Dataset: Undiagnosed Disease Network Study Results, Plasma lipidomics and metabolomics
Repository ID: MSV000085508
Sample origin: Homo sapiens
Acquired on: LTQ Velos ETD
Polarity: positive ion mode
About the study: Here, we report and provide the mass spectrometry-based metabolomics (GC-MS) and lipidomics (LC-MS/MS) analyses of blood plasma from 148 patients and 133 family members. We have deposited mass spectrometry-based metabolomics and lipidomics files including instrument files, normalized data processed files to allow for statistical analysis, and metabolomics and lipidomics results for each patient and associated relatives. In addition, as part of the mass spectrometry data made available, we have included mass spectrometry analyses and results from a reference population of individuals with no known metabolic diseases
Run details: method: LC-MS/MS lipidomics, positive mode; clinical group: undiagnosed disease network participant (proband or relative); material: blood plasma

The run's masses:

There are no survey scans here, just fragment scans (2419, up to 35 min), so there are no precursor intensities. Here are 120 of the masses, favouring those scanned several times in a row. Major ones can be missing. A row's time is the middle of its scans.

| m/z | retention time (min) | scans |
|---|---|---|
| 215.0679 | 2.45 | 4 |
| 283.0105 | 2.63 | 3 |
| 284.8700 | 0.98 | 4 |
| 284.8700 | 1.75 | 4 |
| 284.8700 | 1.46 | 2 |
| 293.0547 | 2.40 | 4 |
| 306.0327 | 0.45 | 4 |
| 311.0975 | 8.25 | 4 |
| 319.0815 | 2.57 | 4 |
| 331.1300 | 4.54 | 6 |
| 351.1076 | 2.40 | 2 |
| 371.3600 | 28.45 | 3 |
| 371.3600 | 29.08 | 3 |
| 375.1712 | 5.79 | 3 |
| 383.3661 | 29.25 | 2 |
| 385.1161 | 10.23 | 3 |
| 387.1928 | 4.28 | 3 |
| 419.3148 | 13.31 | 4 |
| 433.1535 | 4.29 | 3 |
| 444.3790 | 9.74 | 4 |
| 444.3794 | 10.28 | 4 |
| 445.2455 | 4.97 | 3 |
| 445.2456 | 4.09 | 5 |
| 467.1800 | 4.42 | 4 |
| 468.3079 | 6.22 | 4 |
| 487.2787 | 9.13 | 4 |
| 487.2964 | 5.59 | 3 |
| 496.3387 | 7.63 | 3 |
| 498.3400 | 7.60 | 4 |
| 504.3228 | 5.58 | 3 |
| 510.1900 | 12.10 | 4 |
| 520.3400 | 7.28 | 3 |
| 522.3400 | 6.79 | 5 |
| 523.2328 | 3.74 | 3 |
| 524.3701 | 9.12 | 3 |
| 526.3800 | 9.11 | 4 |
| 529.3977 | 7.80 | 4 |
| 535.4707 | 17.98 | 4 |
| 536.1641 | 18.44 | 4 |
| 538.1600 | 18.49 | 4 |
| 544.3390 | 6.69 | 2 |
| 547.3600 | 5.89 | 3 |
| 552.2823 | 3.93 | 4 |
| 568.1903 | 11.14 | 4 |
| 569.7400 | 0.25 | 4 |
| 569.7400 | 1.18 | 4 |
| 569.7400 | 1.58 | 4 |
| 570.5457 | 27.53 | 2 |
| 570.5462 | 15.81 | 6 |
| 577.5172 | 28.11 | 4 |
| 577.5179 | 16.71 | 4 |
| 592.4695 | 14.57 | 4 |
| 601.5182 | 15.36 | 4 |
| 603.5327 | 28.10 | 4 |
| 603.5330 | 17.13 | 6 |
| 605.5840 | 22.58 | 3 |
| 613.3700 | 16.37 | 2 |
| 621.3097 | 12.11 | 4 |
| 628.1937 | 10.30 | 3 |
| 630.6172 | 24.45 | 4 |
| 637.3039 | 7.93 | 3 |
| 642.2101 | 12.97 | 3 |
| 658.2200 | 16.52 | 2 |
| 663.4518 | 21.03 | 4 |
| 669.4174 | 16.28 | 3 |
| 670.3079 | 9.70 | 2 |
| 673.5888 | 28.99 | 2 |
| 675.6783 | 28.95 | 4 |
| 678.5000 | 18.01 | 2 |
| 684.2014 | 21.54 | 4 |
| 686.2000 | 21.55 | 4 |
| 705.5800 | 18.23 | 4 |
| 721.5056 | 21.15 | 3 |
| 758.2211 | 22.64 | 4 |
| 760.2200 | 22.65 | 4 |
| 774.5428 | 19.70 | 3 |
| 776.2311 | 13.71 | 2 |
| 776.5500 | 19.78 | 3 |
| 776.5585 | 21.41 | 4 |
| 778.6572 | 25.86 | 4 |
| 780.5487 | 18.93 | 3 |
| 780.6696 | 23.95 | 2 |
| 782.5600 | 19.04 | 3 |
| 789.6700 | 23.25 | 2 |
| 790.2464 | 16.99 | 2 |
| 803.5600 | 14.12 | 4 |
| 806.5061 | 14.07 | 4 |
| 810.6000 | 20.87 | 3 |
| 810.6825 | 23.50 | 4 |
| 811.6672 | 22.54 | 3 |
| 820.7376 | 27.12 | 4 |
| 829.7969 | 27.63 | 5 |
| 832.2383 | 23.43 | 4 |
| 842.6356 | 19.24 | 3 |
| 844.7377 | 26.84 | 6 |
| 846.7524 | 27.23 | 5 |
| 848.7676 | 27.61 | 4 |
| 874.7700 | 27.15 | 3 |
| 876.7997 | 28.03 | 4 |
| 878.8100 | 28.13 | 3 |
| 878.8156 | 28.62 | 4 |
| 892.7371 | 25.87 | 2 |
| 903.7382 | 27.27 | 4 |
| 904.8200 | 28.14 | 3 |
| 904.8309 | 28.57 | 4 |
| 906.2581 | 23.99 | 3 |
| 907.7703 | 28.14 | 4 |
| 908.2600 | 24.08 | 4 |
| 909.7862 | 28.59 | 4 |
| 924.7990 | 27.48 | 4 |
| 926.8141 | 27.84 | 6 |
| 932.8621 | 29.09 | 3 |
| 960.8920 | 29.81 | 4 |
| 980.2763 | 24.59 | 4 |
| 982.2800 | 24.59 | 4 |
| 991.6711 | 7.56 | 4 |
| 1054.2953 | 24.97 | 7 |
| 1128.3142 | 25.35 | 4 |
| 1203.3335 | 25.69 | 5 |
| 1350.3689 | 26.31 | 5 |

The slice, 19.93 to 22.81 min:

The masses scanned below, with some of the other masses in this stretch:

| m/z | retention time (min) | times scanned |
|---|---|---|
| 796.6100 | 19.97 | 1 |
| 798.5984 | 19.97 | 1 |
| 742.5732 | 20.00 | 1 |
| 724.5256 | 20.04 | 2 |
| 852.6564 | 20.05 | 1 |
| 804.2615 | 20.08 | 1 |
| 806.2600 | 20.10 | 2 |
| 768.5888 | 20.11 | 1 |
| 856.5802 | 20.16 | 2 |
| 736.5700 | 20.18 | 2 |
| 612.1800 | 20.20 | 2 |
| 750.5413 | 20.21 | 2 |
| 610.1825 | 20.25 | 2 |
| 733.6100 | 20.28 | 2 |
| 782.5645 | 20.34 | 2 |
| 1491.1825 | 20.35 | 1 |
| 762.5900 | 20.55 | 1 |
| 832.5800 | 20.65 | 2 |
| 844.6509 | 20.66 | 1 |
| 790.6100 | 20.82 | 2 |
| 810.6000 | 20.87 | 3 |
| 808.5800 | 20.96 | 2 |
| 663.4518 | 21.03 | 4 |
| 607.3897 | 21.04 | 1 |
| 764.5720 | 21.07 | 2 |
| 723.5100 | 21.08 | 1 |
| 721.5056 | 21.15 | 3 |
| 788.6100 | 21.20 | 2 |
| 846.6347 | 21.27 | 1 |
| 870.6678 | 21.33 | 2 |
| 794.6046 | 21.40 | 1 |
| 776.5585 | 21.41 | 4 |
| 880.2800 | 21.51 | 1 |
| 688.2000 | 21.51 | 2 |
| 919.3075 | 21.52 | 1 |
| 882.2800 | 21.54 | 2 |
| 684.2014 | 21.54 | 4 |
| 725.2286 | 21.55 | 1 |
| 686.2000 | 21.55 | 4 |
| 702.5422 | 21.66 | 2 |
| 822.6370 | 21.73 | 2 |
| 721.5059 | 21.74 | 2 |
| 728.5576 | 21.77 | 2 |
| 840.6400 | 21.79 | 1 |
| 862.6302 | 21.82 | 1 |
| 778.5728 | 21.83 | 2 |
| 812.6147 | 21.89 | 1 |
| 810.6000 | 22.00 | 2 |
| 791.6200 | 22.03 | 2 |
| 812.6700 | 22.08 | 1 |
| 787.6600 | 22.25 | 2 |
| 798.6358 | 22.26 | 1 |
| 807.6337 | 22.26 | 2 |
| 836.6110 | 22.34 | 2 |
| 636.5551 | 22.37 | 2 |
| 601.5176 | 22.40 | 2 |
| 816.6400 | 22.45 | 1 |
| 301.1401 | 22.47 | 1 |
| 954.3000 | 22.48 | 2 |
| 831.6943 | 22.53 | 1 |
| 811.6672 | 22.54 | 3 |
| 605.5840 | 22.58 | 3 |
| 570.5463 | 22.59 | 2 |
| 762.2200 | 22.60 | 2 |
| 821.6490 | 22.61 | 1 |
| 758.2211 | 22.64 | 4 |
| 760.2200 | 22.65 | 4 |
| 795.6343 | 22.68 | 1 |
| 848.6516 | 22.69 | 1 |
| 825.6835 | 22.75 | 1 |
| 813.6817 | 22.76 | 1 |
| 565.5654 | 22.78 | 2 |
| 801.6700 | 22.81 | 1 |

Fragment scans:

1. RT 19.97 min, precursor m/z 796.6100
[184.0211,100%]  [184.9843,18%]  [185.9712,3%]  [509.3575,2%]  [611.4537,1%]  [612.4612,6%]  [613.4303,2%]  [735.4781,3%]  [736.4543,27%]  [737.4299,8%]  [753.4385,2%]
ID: Best ion formula, uncertain: C46H85NO7P+. What was isolated is the M+2 isotope of that ion.

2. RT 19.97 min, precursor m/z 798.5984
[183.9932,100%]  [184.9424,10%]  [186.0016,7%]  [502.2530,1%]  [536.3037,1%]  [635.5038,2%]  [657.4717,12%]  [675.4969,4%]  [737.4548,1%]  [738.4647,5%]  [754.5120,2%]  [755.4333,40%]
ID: Best ion formula, uncertain: C45H85NO8P+. A better scan would help confirm this.

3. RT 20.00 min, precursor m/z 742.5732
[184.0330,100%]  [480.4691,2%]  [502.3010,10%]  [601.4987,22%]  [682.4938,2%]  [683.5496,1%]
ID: Best ion formula, uncertain: C42H81NO7P+. A better scan would help confirm this. Much of the strong signal is not assigned to this ion.

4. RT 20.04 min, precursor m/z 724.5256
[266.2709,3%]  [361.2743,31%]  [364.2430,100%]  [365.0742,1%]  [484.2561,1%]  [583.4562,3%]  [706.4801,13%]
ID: Best ion formula, uncertain: C41H75NO7P+.

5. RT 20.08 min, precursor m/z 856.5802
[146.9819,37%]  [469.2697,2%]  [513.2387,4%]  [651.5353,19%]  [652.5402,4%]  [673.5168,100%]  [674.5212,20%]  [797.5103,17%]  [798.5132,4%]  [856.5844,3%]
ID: Assigned product ions: 797.5103 C45H75NaO8P+, 651.5353 C43H71O4+, 513.2387 C27H39NaO6P+, 146.9819 C2H5NaO4P+. A weak lead: PC 40:6, C48H84NO8P, [M+Na]+.

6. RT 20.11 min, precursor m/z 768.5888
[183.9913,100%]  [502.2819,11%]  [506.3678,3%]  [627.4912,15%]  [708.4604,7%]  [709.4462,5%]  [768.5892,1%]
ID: C44H83NO7P+; most likely C44H84NO8P as [M+H-H2O]+. No structure assigned. A better scan would help confirm this.

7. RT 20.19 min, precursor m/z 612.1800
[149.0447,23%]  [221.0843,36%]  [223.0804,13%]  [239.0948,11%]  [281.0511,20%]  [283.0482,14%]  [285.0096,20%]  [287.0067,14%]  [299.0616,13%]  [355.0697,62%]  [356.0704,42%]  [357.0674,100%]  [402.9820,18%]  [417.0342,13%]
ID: Low-mass fragments fit 149.0447 C5H9O5+.

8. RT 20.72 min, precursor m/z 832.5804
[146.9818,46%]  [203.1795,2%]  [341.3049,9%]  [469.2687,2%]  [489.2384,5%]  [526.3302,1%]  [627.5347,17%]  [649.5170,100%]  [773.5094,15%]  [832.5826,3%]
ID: A weak lead: PC 38:4, C46H84NO8P, [M+Na]+.

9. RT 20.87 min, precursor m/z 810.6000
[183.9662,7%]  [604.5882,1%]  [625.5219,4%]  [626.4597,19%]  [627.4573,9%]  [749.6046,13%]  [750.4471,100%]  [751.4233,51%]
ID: Composition C46H85NO8P+; not identified further. A better scan would help confirm this. Much of the strong signal is not assigned to this ion.

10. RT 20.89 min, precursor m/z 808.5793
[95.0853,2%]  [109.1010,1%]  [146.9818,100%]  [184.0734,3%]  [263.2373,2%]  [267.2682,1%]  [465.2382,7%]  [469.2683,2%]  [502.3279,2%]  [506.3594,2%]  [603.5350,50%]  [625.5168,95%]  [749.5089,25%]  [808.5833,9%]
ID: Best ion formula, uncertain: C44H84NNaO8P+. Likely class: Glycerophospholipids.

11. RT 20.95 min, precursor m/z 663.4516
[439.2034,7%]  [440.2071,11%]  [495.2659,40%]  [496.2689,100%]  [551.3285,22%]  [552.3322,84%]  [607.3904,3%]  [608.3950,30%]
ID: Fragment formulas: 551.3285 C34H48O4P+, 495.2659 C30H40O4P+, 439.2034 C26H32O4P+. Likely Tris(2,4-di-tert-butylphenyl)phosphate, CC(C)(C)c1ccc(OP(=O)(Oc2ccc(C(C)(C)C)cc2C(C)(C)C)Oc2ccc(C(C)(C)C)cc2C(C)(C)C)c(C(C)(C)C)c1 (C42H63O4P, [M+H]+).

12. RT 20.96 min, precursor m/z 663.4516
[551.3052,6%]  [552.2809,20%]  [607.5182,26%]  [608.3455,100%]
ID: Composition C42H64O4P+; not identified further. A better scan would help confirm this. Much of the strong signal is not assigned to this ion.

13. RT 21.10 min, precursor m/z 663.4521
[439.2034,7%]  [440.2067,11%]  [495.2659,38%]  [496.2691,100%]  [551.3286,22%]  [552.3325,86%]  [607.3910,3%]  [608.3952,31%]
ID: Peaks explained: 551.3286 C34H48O4P+, 495.2659 C30H40O4P+, 439.2034 C26H32O4P+. Likely Tris(2,4-di-tert-butylphenyl)phosphate, CC(C)(C)c1ccc(OP(=O)(Oc2ccc(C(C)(C)C)cc2C(C)(C)C)Oc2ccc(C(C)(C)C)cc2C(C)(C)C)c(C(C)(C)C)c1 (C42H63O4P, [M+H]+).

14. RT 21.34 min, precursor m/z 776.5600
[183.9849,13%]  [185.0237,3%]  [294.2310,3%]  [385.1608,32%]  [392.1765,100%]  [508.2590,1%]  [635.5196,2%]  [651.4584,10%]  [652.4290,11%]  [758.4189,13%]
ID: Composition C45H79NO7P+; not identified further. Likely class: Glycerophospholipids. A better scan would help confirm this.

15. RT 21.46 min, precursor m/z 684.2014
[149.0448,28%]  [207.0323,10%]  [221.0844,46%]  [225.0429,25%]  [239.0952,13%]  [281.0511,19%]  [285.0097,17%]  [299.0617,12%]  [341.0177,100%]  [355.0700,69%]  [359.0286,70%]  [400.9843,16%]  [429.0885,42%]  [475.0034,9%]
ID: Low-mass fragments fit 149.0448 C5H9O5+.

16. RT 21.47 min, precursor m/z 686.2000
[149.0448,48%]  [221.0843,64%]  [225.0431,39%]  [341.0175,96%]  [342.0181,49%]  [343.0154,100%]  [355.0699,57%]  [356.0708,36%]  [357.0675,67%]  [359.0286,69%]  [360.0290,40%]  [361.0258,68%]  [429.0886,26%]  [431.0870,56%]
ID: Low-mass fragments fit 149.0448 C5H9O5+.

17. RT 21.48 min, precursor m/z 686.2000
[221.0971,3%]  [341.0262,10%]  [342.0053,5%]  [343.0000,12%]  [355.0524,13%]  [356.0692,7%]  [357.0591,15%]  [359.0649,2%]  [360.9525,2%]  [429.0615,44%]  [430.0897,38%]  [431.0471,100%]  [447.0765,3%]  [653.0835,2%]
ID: Reads as siloxane background ion. A better scan would help confirm this.

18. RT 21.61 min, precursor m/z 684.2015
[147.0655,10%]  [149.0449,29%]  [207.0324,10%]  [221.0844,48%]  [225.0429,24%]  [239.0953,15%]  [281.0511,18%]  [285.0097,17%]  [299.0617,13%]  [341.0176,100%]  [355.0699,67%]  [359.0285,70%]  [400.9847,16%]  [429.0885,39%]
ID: Low-mass fragments fit 149.0449 C5H9O5+, 147.0655 C6H11O4+.

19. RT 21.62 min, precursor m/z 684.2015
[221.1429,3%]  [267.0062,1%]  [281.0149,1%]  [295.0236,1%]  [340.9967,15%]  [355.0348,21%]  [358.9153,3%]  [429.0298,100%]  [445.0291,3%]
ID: Reads as siloxane background ion. A better scan would help confirm this.

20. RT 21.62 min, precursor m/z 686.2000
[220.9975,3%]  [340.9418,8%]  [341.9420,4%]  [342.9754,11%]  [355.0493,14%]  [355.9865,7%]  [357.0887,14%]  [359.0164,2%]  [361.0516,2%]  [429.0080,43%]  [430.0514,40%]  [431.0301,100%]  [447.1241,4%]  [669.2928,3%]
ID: Reads as siloxane background ion. A better scan would help confirm this.

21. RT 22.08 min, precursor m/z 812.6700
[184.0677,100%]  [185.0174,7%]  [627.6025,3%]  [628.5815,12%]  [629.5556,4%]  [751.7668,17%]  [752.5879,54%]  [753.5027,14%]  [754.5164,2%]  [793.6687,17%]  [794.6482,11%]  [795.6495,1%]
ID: Best ion formula, uncertain: C47H92N2O6P+. What was isolated is the M+1 isotope of that ion.

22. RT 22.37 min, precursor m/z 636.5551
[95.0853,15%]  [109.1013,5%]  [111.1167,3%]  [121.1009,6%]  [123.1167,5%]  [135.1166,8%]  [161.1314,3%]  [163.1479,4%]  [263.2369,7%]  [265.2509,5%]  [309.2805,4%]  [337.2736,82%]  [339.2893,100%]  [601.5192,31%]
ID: Fragment formulas: 601.5192 C39H69O4+, 339.2893 C21H39O3+, 337.2736 C21H37O3+, 263.2369 C18H31O+, 135.1166 C10H15+, 95.0853 C7H11+. [M+NH4]+ of DG 18:1_18:2, C39H70O5 (rule-based lipid annotation). Chain lengths come from the fragments; sn-positions and double-bond positions are open.

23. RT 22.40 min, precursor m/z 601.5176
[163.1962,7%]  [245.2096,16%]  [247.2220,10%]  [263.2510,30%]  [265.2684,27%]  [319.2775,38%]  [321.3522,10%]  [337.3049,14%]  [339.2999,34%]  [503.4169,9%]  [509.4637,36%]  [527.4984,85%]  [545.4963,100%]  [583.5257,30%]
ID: Comes out with scan 22, and the two masses fit one molecule, C39H70O5, as [M+NH4]+ there and [M+H-H2O]+ here. So this ion is probably C39H69O4+.

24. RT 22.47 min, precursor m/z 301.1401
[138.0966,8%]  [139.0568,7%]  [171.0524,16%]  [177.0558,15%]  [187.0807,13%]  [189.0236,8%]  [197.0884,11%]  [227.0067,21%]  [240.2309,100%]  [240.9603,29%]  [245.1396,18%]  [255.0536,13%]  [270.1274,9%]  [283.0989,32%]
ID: Best ion formula, uncertain: C16H22NaO4+. A better scan would help confirm this.

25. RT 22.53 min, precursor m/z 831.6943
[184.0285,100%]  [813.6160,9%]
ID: Probably SM 42:1;O3, C47H95N2O7P, as [M+H]+. A better scan would help confirm this.

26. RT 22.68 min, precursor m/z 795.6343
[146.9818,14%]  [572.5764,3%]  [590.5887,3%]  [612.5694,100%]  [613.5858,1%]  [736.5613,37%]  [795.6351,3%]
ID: C44H89N2NaO6P+; most likely C44H89N2O6P as [M+Na]+. No structure assigned. Likely class: Sphingolipids.

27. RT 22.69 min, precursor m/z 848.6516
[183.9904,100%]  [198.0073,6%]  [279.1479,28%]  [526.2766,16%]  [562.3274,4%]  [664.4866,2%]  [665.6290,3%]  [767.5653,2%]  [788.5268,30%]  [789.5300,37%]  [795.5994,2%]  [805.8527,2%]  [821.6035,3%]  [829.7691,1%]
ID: Best ion formula, uncertain: C50H91NO7P+. A better scan would help confirm this.

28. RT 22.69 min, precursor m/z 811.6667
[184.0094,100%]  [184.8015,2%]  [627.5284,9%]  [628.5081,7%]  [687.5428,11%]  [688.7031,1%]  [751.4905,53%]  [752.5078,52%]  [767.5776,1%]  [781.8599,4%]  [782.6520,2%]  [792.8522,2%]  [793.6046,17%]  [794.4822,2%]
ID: Composition C47H92N2O6P+; not identified further. A better scan would help confirm this. Much of the strong signal is not assigned to this ion.

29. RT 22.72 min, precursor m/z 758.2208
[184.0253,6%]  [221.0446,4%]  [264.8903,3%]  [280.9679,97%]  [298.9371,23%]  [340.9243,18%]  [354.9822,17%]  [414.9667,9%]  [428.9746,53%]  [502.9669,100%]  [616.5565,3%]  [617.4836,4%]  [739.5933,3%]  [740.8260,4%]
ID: Reads as siloxane background ion. A better scan would help confirm this.

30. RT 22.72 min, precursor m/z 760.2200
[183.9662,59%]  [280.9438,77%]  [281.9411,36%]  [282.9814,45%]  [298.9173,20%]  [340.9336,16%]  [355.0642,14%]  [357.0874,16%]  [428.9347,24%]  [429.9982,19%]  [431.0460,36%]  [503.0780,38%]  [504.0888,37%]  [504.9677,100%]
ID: Reads as siloxane background ion. A better scan would help confirm this.

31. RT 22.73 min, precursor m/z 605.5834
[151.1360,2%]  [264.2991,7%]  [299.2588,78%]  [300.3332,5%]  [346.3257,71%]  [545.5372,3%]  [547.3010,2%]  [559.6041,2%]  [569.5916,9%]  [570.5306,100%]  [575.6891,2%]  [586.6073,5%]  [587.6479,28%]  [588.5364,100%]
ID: Reads as inorganic or metal-containing ion. A better scan would help confirm this.

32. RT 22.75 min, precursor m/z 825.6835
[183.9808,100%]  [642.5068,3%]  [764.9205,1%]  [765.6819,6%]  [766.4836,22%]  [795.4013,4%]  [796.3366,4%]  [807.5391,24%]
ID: Composition C48H94N2O6P+; not identified further. A better scan would help confirm this.

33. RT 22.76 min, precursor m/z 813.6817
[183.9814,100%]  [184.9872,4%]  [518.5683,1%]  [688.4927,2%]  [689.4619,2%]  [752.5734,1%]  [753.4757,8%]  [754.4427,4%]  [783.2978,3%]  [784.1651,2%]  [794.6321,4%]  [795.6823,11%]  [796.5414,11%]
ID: Best ion formula, uncertain: C47H94N2O6P+. A better scan would help confirm this. Much of the strong signal is not assigned to this ion.

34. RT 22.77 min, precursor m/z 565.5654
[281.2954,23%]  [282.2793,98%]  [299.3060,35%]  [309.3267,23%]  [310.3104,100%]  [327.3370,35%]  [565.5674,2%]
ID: [M+H]+ of C36H72N2O2; probably N-[2-(hexadecanoylamino)ethyl]octadecanamide, CCCCCCCCCCCCCCCCCC(=O)NCCNC(=O)CCCCCCCCCCCCCCC or a near isomer. Likely class: Fatty Acyls.

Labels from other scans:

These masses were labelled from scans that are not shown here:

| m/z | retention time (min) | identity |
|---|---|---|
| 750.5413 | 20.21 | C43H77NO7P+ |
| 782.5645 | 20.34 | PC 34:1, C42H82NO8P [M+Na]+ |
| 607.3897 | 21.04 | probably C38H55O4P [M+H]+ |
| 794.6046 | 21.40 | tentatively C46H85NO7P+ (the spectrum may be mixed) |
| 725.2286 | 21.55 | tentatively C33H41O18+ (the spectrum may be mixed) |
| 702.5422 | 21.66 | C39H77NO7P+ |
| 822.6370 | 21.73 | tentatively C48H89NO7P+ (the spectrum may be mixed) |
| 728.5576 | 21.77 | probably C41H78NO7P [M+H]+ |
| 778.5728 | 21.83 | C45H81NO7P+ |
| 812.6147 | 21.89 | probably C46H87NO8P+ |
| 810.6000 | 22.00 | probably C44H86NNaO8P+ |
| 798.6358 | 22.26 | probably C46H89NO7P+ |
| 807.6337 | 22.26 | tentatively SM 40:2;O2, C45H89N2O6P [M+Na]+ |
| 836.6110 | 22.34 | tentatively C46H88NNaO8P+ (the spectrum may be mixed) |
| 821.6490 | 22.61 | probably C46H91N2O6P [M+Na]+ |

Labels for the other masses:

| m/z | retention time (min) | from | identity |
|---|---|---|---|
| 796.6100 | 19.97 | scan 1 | perhaps an isotope peak of C46H85NO7P+ |
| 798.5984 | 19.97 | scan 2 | tentatively C45H85NO8P+ |
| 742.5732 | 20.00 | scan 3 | tentatively C42H81NO7P+ (the spectrum may be mixed) |
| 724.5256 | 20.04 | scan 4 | tentatively C41H75NO7P+ |
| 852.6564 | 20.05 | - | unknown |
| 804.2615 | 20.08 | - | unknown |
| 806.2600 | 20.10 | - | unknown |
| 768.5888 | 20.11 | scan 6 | probably C44H84NO8P [M+H-H2O]+ |
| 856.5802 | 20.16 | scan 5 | tentatively PC 40:6, C48H84NO8P [M+Na]+ |
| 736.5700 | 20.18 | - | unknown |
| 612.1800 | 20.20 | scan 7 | unknown |
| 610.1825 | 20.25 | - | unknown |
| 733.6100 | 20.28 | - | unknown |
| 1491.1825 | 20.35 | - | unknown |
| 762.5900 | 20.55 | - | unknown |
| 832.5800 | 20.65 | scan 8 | tentatively PC 38:4, C46H84NO8P [M+Na]+ |
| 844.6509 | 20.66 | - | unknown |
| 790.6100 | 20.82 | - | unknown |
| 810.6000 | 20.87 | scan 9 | probably C46H85NO8P+ (the spectrum may be mixed) |
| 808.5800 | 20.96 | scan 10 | tentatively C44H84NNaO8P+ |
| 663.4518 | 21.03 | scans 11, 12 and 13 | likely Tris(2,4-di-tert-butylphenyl)phosphate, C42H63O4P [M+H]+, usually a lab contaminant |
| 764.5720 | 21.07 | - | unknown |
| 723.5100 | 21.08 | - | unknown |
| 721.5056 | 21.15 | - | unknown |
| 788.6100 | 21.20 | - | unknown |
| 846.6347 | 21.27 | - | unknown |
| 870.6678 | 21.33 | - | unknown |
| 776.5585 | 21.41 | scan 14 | probably C45H79NO7P+ |
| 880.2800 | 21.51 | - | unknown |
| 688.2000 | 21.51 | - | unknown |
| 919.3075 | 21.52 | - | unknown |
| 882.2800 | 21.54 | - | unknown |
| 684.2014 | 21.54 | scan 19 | probably a siloxane background ion |
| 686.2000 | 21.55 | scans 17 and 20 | probably a siloxane background ion |
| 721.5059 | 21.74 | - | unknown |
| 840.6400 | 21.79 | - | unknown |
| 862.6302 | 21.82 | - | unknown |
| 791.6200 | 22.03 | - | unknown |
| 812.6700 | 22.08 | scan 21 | perhaps an isotope peak of C47H92N2O6P+ |
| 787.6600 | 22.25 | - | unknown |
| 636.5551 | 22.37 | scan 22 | DG 18:1_18:2, C39H70O5 [M+NH4]+ |
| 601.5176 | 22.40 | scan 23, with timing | probably [M+H-H2O]+ of the molecule that gives 636.5551 (DG 18:1_18:2) |
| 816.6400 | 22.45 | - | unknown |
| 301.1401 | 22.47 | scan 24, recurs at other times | tentatively C16H22NaO4+ (perhaps background, or a peak's tail) |
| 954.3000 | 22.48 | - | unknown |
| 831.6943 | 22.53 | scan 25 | likely SM 42:1;O3, C47H95N2O7P [M+H]+ |
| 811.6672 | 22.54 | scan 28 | probably C47H92N2O6P+ (the spectrum may be mixed) |
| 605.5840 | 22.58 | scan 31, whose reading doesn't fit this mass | unknown |
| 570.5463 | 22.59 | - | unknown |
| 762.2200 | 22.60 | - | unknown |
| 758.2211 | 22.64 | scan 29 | probably a siloxane background ion |
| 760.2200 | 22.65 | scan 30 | probably a siloxane background ion |
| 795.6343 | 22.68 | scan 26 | probably C44H89N2O6P [M+Na]+ |
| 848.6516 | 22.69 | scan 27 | tentatively C50H91NO7P+ |
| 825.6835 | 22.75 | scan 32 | probably C48H94N2O6P+ |
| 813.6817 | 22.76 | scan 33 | tentatively C47H94N2O6P+ (the spectrum may be mixed) |
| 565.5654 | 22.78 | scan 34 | likely N-[2-(hexadecanoylamino)ethyl]octadecanamide or an isomer, C36H72N2O2 [M+H]+, usually a lab contaminant |
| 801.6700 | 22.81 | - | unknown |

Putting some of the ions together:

- At 22.37 min, 2 masses probably come from one molecule, DG 18:1_18:2 (C39H70O5): 636.5551 [M+NH4]+ and 601.5176 [M+H-H2O]+.